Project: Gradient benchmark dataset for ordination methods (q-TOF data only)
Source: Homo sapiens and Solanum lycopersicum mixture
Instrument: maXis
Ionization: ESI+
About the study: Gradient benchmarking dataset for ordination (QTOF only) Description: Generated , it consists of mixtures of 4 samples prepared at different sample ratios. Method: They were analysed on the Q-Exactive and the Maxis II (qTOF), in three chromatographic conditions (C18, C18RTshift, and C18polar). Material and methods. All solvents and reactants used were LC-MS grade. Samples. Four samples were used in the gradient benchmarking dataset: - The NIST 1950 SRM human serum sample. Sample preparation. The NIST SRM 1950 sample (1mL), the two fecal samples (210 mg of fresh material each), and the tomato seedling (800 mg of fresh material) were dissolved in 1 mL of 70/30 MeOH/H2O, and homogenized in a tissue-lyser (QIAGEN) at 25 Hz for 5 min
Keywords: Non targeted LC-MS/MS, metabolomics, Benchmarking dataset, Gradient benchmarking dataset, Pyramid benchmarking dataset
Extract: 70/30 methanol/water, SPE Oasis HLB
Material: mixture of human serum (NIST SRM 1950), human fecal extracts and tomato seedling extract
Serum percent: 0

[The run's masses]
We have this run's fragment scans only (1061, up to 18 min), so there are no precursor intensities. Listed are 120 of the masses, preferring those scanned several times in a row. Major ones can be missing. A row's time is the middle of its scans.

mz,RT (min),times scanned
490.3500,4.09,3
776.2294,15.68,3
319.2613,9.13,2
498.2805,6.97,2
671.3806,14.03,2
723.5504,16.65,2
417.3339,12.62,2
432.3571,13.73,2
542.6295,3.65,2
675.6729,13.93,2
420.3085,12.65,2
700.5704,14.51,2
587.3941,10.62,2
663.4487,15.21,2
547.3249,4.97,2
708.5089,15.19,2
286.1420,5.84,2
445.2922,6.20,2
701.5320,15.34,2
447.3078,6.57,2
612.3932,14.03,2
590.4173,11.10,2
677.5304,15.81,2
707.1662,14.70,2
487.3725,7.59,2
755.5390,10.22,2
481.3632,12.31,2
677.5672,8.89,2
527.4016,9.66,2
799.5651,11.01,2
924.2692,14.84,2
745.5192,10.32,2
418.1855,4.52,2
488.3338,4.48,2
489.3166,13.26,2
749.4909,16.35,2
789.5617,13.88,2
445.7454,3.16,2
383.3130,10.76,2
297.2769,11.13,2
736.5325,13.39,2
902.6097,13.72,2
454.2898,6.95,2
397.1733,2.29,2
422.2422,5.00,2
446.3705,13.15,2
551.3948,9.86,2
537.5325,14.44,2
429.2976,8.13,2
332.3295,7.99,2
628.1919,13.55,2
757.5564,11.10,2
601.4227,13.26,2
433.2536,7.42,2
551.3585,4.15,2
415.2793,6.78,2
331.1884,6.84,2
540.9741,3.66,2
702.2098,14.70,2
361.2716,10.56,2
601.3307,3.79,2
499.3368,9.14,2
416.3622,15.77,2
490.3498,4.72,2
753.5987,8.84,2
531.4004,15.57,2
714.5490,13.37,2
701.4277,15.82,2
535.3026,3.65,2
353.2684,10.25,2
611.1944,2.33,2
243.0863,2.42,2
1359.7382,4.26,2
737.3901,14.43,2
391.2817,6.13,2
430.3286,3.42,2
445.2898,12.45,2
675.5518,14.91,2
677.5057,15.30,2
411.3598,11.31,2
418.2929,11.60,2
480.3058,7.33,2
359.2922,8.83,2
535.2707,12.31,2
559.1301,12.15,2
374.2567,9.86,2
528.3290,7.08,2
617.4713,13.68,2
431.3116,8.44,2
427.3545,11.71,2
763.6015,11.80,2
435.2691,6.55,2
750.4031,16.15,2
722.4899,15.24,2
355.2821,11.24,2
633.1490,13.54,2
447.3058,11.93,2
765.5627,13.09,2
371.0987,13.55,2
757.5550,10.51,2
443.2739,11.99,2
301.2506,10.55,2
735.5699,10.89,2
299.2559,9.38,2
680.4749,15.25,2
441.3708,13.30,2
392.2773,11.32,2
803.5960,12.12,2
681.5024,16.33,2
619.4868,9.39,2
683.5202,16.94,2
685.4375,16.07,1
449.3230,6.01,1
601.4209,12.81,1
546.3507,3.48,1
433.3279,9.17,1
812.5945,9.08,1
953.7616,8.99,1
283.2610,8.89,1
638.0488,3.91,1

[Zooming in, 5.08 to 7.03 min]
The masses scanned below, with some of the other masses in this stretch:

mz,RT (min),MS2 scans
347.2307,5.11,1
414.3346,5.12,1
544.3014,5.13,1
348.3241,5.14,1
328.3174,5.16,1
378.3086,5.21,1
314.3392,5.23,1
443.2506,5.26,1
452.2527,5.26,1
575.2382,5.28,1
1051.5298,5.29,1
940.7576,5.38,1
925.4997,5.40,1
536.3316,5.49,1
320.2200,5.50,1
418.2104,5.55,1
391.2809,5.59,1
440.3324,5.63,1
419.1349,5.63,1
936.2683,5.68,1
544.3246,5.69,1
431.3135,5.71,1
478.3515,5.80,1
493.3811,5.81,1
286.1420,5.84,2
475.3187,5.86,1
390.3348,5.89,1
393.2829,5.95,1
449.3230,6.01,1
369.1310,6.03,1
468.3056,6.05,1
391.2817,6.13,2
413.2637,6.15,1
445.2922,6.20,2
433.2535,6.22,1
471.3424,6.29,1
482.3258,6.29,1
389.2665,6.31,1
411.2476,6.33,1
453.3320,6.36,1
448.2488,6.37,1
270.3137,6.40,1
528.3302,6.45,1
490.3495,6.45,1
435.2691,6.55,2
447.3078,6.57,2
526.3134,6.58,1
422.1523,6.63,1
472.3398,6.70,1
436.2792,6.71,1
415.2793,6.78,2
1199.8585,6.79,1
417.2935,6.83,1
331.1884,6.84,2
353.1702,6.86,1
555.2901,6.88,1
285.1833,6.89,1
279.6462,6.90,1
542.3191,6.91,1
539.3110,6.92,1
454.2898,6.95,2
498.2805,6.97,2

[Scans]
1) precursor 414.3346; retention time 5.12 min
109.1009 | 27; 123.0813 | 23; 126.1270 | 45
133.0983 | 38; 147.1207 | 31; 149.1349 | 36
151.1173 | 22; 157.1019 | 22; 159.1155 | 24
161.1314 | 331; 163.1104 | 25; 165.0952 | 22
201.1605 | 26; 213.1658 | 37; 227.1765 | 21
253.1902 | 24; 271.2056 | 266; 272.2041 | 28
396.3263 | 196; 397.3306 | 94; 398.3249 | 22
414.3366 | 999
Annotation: [M+H]+ of C27H43NO2; best candidate, uncertain: Solasodine, CC1CCC2(NC1)OC1CC3C4CC=C5CC(O)CCC5(C)C4CCC3(C)C1C2C. Confidence 0.57.
Peak assignments: 109.1009 C8H13+ | 126.1270 C8H16N+ | 159.1155 C12H15+ | 161.1314 C12H17+ | 163.1104 C11H15O+ | 271.2056 C19H27O+ loss of C8H17NO | 396.3263 C27H42NO+ loss of H2O | 414.3366 C27H44NO2+ precursor
Candidates for C27H43NO2 [M+H]+, with the chance of each: Solasodine, CC1CCC2(NC1)OC1CC3C4CC=C5CC(O)CCC5(C)C4CCC3(C)C1C2C (0.57) | CC1CCC2(NC1)OC1CC3C4CCC5CCC=C(O)C5(C)C4CCC3(C)C1C2C (0.06) | something else (0.37)

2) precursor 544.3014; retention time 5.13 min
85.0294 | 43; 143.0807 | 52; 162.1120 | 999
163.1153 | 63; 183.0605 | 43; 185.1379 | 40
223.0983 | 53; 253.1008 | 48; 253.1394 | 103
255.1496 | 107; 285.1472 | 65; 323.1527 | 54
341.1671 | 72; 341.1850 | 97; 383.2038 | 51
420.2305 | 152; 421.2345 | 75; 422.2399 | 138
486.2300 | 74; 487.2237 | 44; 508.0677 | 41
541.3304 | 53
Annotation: By mass alone: 162.1120 C7H16NO3+, 143.0807 C6H11N2O2+.

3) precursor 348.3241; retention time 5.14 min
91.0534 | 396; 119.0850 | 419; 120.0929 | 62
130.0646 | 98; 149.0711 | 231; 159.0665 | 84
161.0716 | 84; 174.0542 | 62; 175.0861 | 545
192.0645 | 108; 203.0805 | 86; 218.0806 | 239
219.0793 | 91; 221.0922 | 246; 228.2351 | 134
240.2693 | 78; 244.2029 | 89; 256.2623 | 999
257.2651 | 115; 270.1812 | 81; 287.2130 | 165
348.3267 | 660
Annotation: By mass alone: 130.0646 C9H8N+, 119.0850 C9H11+, 91.0534 C7H7+. Often a marker: 91.0534 (benzyl or tropylium); isomers are possible.

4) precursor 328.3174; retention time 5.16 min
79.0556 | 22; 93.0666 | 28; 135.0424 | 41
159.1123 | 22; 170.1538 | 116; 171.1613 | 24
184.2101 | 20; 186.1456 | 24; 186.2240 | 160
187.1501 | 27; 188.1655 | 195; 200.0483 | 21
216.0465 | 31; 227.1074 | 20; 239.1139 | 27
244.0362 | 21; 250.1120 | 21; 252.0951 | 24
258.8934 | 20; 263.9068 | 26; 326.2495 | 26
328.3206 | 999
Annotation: Composition C20H42NO2+; not identified further. A better scan would help confirm this.

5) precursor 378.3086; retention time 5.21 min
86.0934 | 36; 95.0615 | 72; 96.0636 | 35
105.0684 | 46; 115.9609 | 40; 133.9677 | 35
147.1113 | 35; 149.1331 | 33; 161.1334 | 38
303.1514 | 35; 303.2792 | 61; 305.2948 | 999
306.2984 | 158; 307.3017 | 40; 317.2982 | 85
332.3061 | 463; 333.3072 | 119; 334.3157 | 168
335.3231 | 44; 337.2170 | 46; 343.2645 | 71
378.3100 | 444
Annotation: Ranked ion formulas (unconfirmed): C22H40N3O2+ 0.18.

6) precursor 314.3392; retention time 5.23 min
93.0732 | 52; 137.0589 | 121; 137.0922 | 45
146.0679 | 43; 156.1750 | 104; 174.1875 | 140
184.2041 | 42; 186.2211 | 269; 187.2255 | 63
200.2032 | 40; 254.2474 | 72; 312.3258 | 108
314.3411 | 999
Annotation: Ion formula probably C20H44NO+. A better scan would help confirm this.

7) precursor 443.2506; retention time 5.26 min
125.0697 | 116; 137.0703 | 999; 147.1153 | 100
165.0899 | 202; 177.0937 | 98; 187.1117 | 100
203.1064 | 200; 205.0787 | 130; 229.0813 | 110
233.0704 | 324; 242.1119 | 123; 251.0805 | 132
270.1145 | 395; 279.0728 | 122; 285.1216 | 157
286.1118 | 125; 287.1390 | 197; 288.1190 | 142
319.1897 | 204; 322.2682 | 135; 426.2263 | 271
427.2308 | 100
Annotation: Ion formula probably C25H35N2O5+. A better scan would help confirm this. Confidence 0.77.
Peak assignments: 125.0697 C6H9N2O+ | 137.0703 C7H9N2O+ | 147.1153 C11H15+ | 165.0899 C10H13O2+ | 187.1117 C13H15O+ | 203.1064 C13H15O2+ | 229.0813 C9H13N2O5+ | 233.0704 C15H9N2O+ | 285.1216 C16H17N2O3+ loss of C9H18O2 | 287.1390 C16H19N2O3+ loss of C9H16O2 | 319.1897 C19H27O4+ loss of C6H8N2O | 426.2263 C25H32NO5+ loss of NH3

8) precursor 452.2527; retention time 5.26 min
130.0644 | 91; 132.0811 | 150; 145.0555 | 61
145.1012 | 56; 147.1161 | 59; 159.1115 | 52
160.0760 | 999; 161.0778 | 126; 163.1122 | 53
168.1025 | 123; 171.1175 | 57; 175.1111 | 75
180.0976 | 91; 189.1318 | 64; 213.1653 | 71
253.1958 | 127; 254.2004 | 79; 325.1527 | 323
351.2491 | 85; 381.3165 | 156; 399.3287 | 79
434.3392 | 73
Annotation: Ion formula probably C26H34N3O4+. A better scan would help confirm this.

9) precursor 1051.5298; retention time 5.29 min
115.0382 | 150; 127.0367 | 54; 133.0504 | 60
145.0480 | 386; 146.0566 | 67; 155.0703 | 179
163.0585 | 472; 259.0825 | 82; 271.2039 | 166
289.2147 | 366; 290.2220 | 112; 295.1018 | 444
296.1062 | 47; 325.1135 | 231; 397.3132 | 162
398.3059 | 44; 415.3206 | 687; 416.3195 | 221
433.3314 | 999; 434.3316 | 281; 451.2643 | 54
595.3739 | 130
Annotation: [M+H]+ of C50H82O23; a weak lead is Gitonin, CC1CCC2(OC1)OC1CC3C4CCC5CC(OC6OC(CO)C(OC7OC(CO)C(O)C(OC8OCC(O)C(O)C8O)C7OC7OC(CO)C(O)C(O)C7O)C(O)C6O)C(O)CC5(C)C4CCC3(C)C1C2C or something close to it. Confidence 0.52.
Peak assignments: 115.0382 C5H7O3+ | 145.0480 C6H9O4+ | 155.0703 C8H11O3+ | 163.0585 C6H11O5+ | 271.2039 C19H27O+ | 289.2147 C19H29O2+ | 290.2220 C19H30O2+• | 295.1018 C11H19O9+ | 415.3206 C27H43O3+ | 433.3314 C27H45O4+
Candidates for C50H82O23 [M+H]+, with the chance of each: Gitonin, CC1CCC2(OC1)OC1CC3C4CCC5CC(OC6OC(CO)C(OC7OC(CO)C(O)C(OC8OCC(O)C(O)C8O)C7OC7OC(CO)C(O)C(O)C7O)C(O)C6O)C(O)CC5(C)C4CCC3(C)C1C2C (0.12) | something else (0.88)

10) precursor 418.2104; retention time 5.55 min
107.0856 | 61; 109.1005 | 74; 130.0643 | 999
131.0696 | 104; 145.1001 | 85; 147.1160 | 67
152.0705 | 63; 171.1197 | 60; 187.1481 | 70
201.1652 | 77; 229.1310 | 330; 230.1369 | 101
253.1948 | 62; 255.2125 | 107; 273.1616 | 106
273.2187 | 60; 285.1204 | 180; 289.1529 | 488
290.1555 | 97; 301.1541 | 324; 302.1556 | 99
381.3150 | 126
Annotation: Likely formula C25H27N3O3 ([M+H]+, ion C25H28N3O3+). Confidence 0.90.
Peak assignments: 107.0856 C8H11+ | 109.1005 C8H13+ | 130.0643 C9H8N+ | 145.1001 C11H13+ | 147.1160 C11H15+ | 152.0705 C8H10NO2+ | 187.1481 C14H19+ | 253.1948 C19H25+ loss of C6H3N3O3 | 273.1616 C21H21+ loss of C4H7N3O3 | 289.1529 C16H21N2O3+ loss of C9H7N | 301.1541 C17H21N2O3+ loss of C8H7N

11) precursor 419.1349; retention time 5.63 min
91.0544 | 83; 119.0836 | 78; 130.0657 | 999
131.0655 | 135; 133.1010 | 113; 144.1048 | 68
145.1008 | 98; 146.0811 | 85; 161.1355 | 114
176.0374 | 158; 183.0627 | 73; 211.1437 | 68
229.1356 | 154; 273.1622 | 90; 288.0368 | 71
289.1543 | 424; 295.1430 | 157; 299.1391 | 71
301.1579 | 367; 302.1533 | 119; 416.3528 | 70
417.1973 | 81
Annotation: By mass alone: 146.0811 C6H12NO3+, 145.1008 C11H13+, 133.1010 C10H13+, 91.0544 C7H7+.

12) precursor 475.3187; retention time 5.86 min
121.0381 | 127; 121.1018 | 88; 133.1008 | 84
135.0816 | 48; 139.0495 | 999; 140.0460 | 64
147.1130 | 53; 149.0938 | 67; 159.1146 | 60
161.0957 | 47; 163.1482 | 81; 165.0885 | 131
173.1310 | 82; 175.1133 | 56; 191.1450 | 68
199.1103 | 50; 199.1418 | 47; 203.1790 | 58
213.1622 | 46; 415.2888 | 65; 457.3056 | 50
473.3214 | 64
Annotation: By mass alone: 173.1310 C13H17+, 163.1482 C12H19+, 139.0495 C6H7N2O2+, 133.1008 C10H13+.

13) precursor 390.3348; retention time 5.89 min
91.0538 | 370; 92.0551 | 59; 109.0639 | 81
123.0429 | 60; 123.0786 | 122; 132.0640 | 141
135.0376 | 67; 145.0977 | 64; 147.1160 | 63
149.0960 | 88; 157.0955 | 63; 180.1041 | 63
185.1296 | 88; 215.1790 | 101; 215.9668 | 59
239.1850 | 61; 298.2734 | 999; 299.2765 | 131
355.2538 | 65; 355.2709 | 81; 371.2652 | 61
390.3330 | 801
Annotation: Composition C25H44NO2+; not identified further. Confidence 0.94.
Peak assignments: 91.0538 C7H7+ | 109.0639 C7H9O+ | 123.0429 C7H7O2+ | 147.1160 C11H15+ | 149.0960 C10H13O+ | 215.1790 C16H23+ loss of C9H21NO2 | 298.2734 C18H36NO2+ loss of C7H8 | 390.3330 C25H44NO2+ precursor
Candidates for C25H44NO2 [M]+, with the chance of each: benzyl-bis(2-hydroxyethyl)-tetradec-13-enylazanium, C=CCCCCCCCCCCCC[N+](CCO)(CCO)Cc1ccccc1 (0.13) | benzyl-dimethyl-(2-oxo-2-tetradecoxyethyl)azanium, CCCCCCCCCCCCCCOC(=O)C[N+](C)(C)Cc1ccccc1 (0.10) | something else (0.77)

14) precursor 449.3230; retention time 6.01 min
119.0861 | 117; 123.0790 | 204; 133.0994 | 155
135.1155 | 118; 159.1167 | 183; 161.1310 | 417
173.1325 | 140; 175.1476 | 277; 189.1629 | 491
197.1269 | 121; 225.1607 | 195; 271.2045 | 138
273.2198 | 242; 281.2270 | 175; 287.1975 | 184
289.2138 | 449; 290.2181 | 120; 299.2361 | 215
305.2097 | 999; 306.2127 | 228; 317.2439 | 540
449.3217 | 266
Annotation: Likely formula C27H44O5 ([M+H]+, ion C27H45O5+). Confidence 0.95.
Peak assignments: 123.0790 C8H11O+ | 135.1155 C10H15+ | 159.1167 C12H15+ | 161.1310 C12H17+ | 173.1325 C13H17+ | 175.1476 C13H19+ | 189.1629 C14H21+ | 271.2045 C19H27O+ loss of C8H18O4 | 273.2198 C19H29O+ loss of C8H16O4 | 289.2138 C19H29O2+ loss of C8H16O3 | 299.2361 C21H31O+ loss of C6H14O4 | 305.2097 C19H29O3+ loss of C8H16O2 | 449.3217 C27H45O5+ precursor
Candidates for C27H44O5 [M+H]+, with the chance of each: Tokorogenin, CC1CCC2(OC1)OC1CC3C4CCC5CC(O)C(O)C(O)C5(C)C4CCC3(C)C1C2C (0.07) | Agigenin, CC1CCC2(OC1)OC1CC3C4CC(O)C5CC(O)C(O)CC5(C)C4CCC3(C)C1C2C (0.05) | Digitogenin, CC1CCC2(OC1)OC1C(O)C3C4CCC5CC(O)C(O)CC5(C)C4CCC3(C)C1C2C (0.04) | something else (0.84)

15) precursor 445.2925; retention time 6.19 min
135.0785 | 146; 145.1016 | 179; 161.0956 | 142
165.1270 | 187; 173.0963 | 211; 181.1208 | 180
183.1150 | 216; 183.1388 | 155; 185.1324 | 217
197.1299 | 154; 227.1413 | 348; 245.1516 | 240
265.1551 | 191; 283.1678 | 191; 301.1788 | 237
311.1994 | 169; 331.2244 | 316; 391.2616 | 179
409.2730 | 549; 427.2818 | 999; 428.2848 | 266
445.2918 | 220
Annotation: Likely formula C27H40O5 ([M+H]+, ion C27H41O5+). Confidence 0.76.
Peak assignments: 161.0956 C11H13O+ | 165.1270 C11H17O+ | 173.0963 C12H13O+ | 181.1208 C11H17O2+ | 185.1324 C14H17+ | 227.1413 C16H19O+ | 245.1516 C16H21O2+ | 283.1678 C19H23O2+ loss of C8H18O3 | 301.1788 C19H25O3+ loss of C8H16O2 | 311.1994 C21H27O2+ loss of C6H14O3 | 331.2244 C21H31O3+ loss of C6H10O2 | 391.2616 C27H35O2+ loss of 3 H2O | 409.2730 C27H37O3+ loss of 2 H2O | 427.2818 C27H39O4+ loss of H2O | 445.2918 C27H41O5+ precursor

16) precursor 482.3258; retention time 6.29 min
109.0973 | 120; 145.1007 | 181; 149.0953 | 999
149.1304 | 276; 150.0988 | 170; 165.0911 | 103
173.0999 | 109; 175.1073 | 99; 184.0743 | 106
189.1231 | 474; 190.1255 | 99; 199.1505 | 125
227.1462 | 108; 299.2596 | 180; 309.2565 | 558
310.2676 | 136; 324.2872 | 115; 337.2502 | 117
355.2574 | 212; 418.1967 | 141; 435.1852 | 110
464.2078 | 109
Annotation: By mass alone: 145.1007 C11H13+.

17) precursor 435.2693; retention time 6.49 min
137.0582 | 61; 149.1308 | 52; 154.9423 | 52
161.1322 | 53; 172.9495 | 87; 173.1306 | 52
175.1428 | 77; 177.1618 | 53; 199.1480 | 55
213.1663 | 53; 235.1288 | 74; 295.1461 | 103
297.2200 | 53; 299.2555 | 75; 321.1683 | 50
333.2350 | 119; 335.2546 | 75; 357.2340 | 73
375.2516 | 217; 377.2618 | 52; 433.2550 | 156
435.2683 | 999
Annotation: By mass alone: 161.1322 C12H17+.

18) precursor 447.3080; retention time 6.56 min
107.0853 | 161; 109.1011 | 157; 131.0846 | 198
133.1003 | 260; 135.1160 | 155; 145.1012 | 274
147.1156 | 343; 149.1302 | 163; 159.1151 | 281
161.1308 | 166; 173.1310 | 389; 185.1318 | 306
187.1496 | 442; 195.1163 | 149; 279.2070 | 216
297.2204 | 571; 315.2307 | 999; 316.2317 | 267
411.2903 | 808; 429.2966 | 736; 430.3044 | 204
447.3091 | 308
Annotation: Likely formula C27H42O5 ([M+H]+, ion C27H43O5+). Confidence 0.90. Likely class: Prenol lipids.
Peak assignments: 107.0853 C8H11+ | 109.1011 C8H13+ | 131.0846 C10H11+ | 133.1003 C10H13+ | 135.1160 C10H15+ | 145.1012 C11H13+ | 147.1156 C11H15+ | 159.1151 C12H15+ | 161.1308 C12H17+ | 173.1310 C13H17+ | 185.1318 C14H17+ | 195.1163 C15H15+ | 297.2204 C21H29O+ loss of C6H14O4 | 315.2307 C21H31O2+ loss of C6H12O3 | 429.2966 C27H41O4+ loss of H2O | 430.3044 C27H42O4+• | 447.3091 C27H43O5+ precursor
Candidates for C27H42O5 [M+H]+, with the chance of each: CC1CCC2(OC1)OC1CC3C4CCC5CC(O)C(O)CC5(C)C4CC(=O)C3(C)C1C2C (0.25) | CC1CCC2(OC1)OC1CC3C4CCC5CC(O)CCC5(C)C4CC(=O)C3(C)C1(O)C2C (0.12) | CC1CCC2(OC1)OC1(O)CC3C4CCC5CC(O)CCC5(C)C4CC(=O)C3(C)C1C2C (0.04) | something else (0.59)

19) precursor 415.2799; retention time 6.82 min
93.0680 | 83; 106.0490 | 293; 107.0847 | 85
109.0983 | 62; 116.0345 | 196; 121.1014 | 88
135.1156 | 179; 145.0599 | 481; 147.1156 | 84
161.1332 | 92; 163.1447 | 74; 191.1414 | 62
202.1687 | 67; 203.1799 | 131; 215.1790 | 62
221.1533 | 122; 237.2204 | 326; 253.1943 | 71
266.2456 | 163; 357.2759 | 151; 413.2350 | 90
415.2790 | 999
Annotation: Ion formula probably C24H40NaO4+.

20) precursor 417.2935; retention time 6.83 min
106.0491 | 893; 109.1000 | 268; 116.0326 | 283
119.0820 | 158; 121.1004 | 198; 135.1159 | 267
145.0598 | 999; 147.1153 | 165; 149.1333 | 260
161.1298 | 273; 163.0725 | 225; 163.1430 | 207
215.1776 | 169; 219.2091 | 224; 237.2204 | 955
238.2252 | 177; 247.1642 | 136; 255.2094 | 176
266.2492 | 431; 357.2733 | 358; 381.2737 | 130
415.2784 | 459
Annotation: Likely formula C21H40N2O6 ([M+H]+, ion C21H41N2O6+). Confidence 0.94.
Peak assignments: 106.0491 C3H8NO3+ | 109.1000 C8H13+ | 121.1004 C9H13+ | 135.1159 C10H15+ | 145.0598 C5H9N2O3+ | 147.1153 C11H15+ | 163.1430 C7H19N2O2+ | 215.1776 C16H23+ | 219.2091 C16H27+ loss of C5H14N2O6 | 237.2204 C16H29O+ loss of C5H12N2O5 | 247.1642 C11H23N2O4+ loss of C10H18O2 | 255.2094 C19H27+ | 357.2733 C19H37N2O4+ loss of C2H4O2 | 381.2737 C21H37N2O4+ loss of 2 H2O
Candidates for C21H40N2O6 [M+H]+, with the chance of each: CCCCCCCCCCCCCC(O)CC(=O)NCC(=O)NC(CO)C(=O)O (in silico) (0.13) | CC(C)CCCCCCCCCCC(O)CC(=O)NCC(=O)NC(CO)C(=O)O (in silico) (0.07) | something else (0.80)

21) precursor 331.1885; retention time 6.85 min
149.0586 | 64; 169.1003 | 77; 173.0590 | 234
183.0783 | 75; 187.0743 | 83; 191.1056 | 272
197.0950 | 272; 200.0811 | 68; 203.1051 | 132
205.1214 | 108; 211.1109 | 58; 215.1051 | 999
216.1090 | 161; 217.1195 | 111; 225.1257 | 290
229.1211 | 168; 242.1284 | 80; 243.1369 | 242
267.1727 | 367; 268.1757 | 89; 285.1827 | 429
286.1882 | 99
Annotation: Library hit: carnosol; C20H26O4; [M+H]+; CC(C)c1cc2c(c(O)c1O)C13CCCC(C)(C)C1CC2OC3=O.
Peak assignments: 149.0586 C9H9O2+ loss of C11H18O2 | 169.1003 C13H13+ loss of C7H14O4 | 173.0590 C11H9O2+ loss of C9H18O2 | 187.0743 C12H11O2+ loss of C8H16O2 | 191.1056 C12H15O2+ loss of C8H12O2 | 197.0950 C14H13O+ loss of C6H14O3 | 203.1051 C13H15O2+ loss of C7H12O2 | 205.1214 C13H17O2+ loss of C7H10O2 | 211.1109 C15H15O+ loss of C5H12O3 | 215.1051 C14H15O2+ loss of C6H12O2 | 225.1257 C16H17O+ loss of C4H10O3 | 229.1211 C15H17O2+ loss of C5H10O2 | 243.1369 C16H19O2+ loss of C4H8O2 | 267.1727 C19H23O+ loss of CH2O2 + H2O | 285.1827 C19H25O2+ loss of CH2O2

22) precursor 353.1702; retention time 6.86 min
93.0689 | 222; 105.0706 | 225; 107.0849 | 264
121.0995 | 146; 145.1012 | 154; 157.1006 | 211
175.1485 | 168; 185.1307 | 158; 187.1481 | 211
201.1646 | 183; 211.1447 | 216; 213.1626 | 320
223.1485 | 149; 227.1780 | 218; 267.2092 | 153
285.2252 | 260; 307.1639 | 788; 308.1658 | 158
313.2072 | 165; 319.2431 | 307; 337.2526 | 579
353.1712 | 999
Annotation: Appears at about the same time as scan 21, and the two masses fit one molecule, C20H26O4, as [M+H]+ there and [M+Na]+ here. The ion is then C20H26NaO4+.

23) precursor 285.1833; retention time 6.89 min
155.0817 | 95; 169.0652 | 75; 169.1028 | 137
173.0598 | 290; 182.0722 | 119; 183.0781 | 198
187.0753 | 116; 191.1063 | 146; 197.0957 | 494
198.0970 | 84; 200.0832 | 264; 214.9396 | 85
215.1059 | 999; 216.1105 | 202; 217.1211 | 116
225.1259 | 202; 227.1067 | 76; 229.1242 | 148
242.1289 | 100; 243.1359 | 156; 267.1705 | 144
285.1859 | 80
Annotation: Composition C19H25O2+; not identified further. Confidence 1.00.
Peak assignments: 173.0598 C11H9O2+ loss of C8H16 | 182.0722 C13H10O+• | 187.0753 C12H11O2+ loss of C7H14 | 191.1063 C12H15O2+ loss of C7H10 | 197.0957 C14H13O+ loss of C5H12O | 200.0832 C13H12O2+• | 215.1059 C14H15O2+ loss of C5H10 | 217.1211 C14H17O2+ loss of C5H8 | 225.1259 C16H17O+ loss of C3H8O | 227.1067 C15H15O2+ loss of C4H10 | 243.1359 C16H19O2+ loss of C3H6 | 285.1859 C19H25O2+ precursor

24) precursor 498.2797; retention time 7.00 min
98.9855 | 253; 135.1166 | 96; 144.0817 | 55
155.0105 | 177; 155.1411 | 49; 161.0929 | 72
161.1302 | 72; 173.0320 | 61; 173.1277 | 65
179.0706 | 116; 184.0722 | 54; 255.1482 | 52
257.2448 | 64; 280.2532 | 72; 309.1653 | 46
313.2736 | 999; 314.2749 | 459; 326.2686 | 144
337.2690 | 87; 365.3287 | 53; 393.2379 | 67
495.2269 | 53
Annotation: Probably LPS 16:0, C22H44NO9P, as [M+H]+. Confidence 0.76.
Peak assignments: 135.1166 C10H15+ | 155.0105 C3H8O5P+ | 184.0722 C5H15NO4P+ | 313.2736 C19H37O3+ loss of C3H8NO6P | 326.2686 C19H36NO3+ loss of C3H9O6P | 393.2379 C19H38O6P+ loss of C3H7NO3

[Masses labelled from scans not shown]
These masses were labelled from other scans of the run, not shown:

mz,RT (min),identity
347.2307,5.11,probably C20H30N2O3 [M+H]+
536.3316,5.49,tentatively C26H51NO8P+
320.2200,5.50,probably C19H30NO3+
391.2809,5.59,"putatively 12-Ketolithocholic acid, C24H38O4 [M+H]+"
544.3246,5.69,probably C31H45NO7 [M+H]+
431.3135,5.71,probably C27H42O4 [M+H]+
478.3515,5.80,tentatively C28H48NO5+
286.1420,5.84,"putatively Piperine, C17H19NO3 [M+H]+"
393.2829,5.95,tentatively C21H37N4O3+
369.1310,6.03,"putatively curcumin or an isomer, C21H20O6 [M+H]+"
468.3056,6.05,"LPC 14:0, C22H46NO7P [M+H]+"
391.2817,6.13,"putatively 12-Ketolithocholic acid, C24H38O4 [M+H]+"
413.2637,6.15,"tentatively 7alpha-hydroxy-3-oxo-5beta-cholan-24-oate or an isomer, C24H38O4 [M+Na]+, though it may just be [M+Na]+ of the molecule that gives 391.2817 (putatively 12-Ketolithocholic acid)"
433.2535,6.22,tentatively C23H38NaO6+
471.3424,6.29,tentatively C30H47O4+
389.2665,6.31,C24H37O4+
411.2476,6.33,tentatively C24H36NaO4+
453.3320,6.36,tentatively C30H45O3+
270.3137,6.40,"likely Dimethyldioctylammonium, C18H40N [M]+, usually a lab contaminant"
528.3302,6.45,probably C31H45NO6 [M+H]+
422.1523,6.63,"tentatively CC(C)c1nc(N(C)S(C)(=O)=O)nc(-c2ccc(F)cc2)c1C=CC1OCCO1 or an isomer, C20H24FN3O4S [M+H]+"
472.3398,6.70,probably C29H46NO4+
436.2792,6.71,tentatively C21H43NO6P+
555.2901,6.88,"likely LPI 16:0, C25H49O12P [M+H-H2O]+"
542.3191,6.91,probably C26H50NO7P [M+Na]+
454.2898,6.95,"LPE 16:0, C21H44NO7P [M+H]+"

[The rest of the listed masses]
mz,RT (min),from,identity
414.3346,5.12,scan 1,"tentatively Solasodine, C27H43NO2 [M+H]+"
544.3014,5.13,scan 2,unknown
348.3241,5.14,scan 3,unknown
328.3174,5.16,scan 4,probably C20H42NO2+
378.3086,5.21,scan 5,unknown
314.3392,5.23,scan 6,tentatively C20H44NO+
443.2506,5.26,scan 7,tentatively C25H35N2O5+
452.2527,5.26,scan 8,tentatively C26H34N3O4+
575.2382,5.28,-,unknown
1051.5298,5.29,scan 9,"tentatively Gitonin or an isomer, C50H82O23 [M+H]+"
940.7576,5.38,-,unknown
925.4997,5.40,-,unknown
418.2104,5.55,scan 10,probably C25H27N3O3 [M+H]+
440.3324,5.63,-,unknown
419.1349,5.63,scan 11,unknown
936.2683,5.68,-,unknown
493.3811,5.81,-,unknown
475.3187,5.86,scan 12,unknown
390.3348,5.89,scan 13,C25H44NO2+
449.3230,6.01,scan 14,probably C27H44O5 [M+H]+
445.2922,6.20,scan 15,probably C27H40O5 [M+H]+
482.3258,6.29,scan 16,unknown
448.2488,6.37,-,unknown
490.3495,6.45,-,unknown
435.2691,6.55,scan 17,unknown
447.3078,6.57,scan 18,probably C27H42O5 [M+H]+
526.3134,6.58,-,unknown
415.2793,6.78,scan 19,tentatively C24H40NaO4+
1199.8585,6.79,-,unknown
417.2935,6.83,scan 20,probably C21H40N2O6 [M+H]+
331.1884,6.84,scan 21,"putatively carnosol, C20H26O4 [M+H]+"
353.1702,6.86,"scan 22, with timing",probably [M+Na]+ of the molecule that gives 331.1884 (putatively carnosol)
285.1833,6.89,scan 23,C19H25O2+
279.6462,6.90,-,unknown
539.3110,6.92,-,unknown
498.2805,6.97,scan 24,"likely LPS 16:0, C22H44NO9P [M+H]+"

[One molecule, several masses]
- At 6.84 min, 2 masses probably come from one molecule, putatively carnosol (C20H26O4): 331.1884 [M+H]+ and 353.1702 [M+Na]+.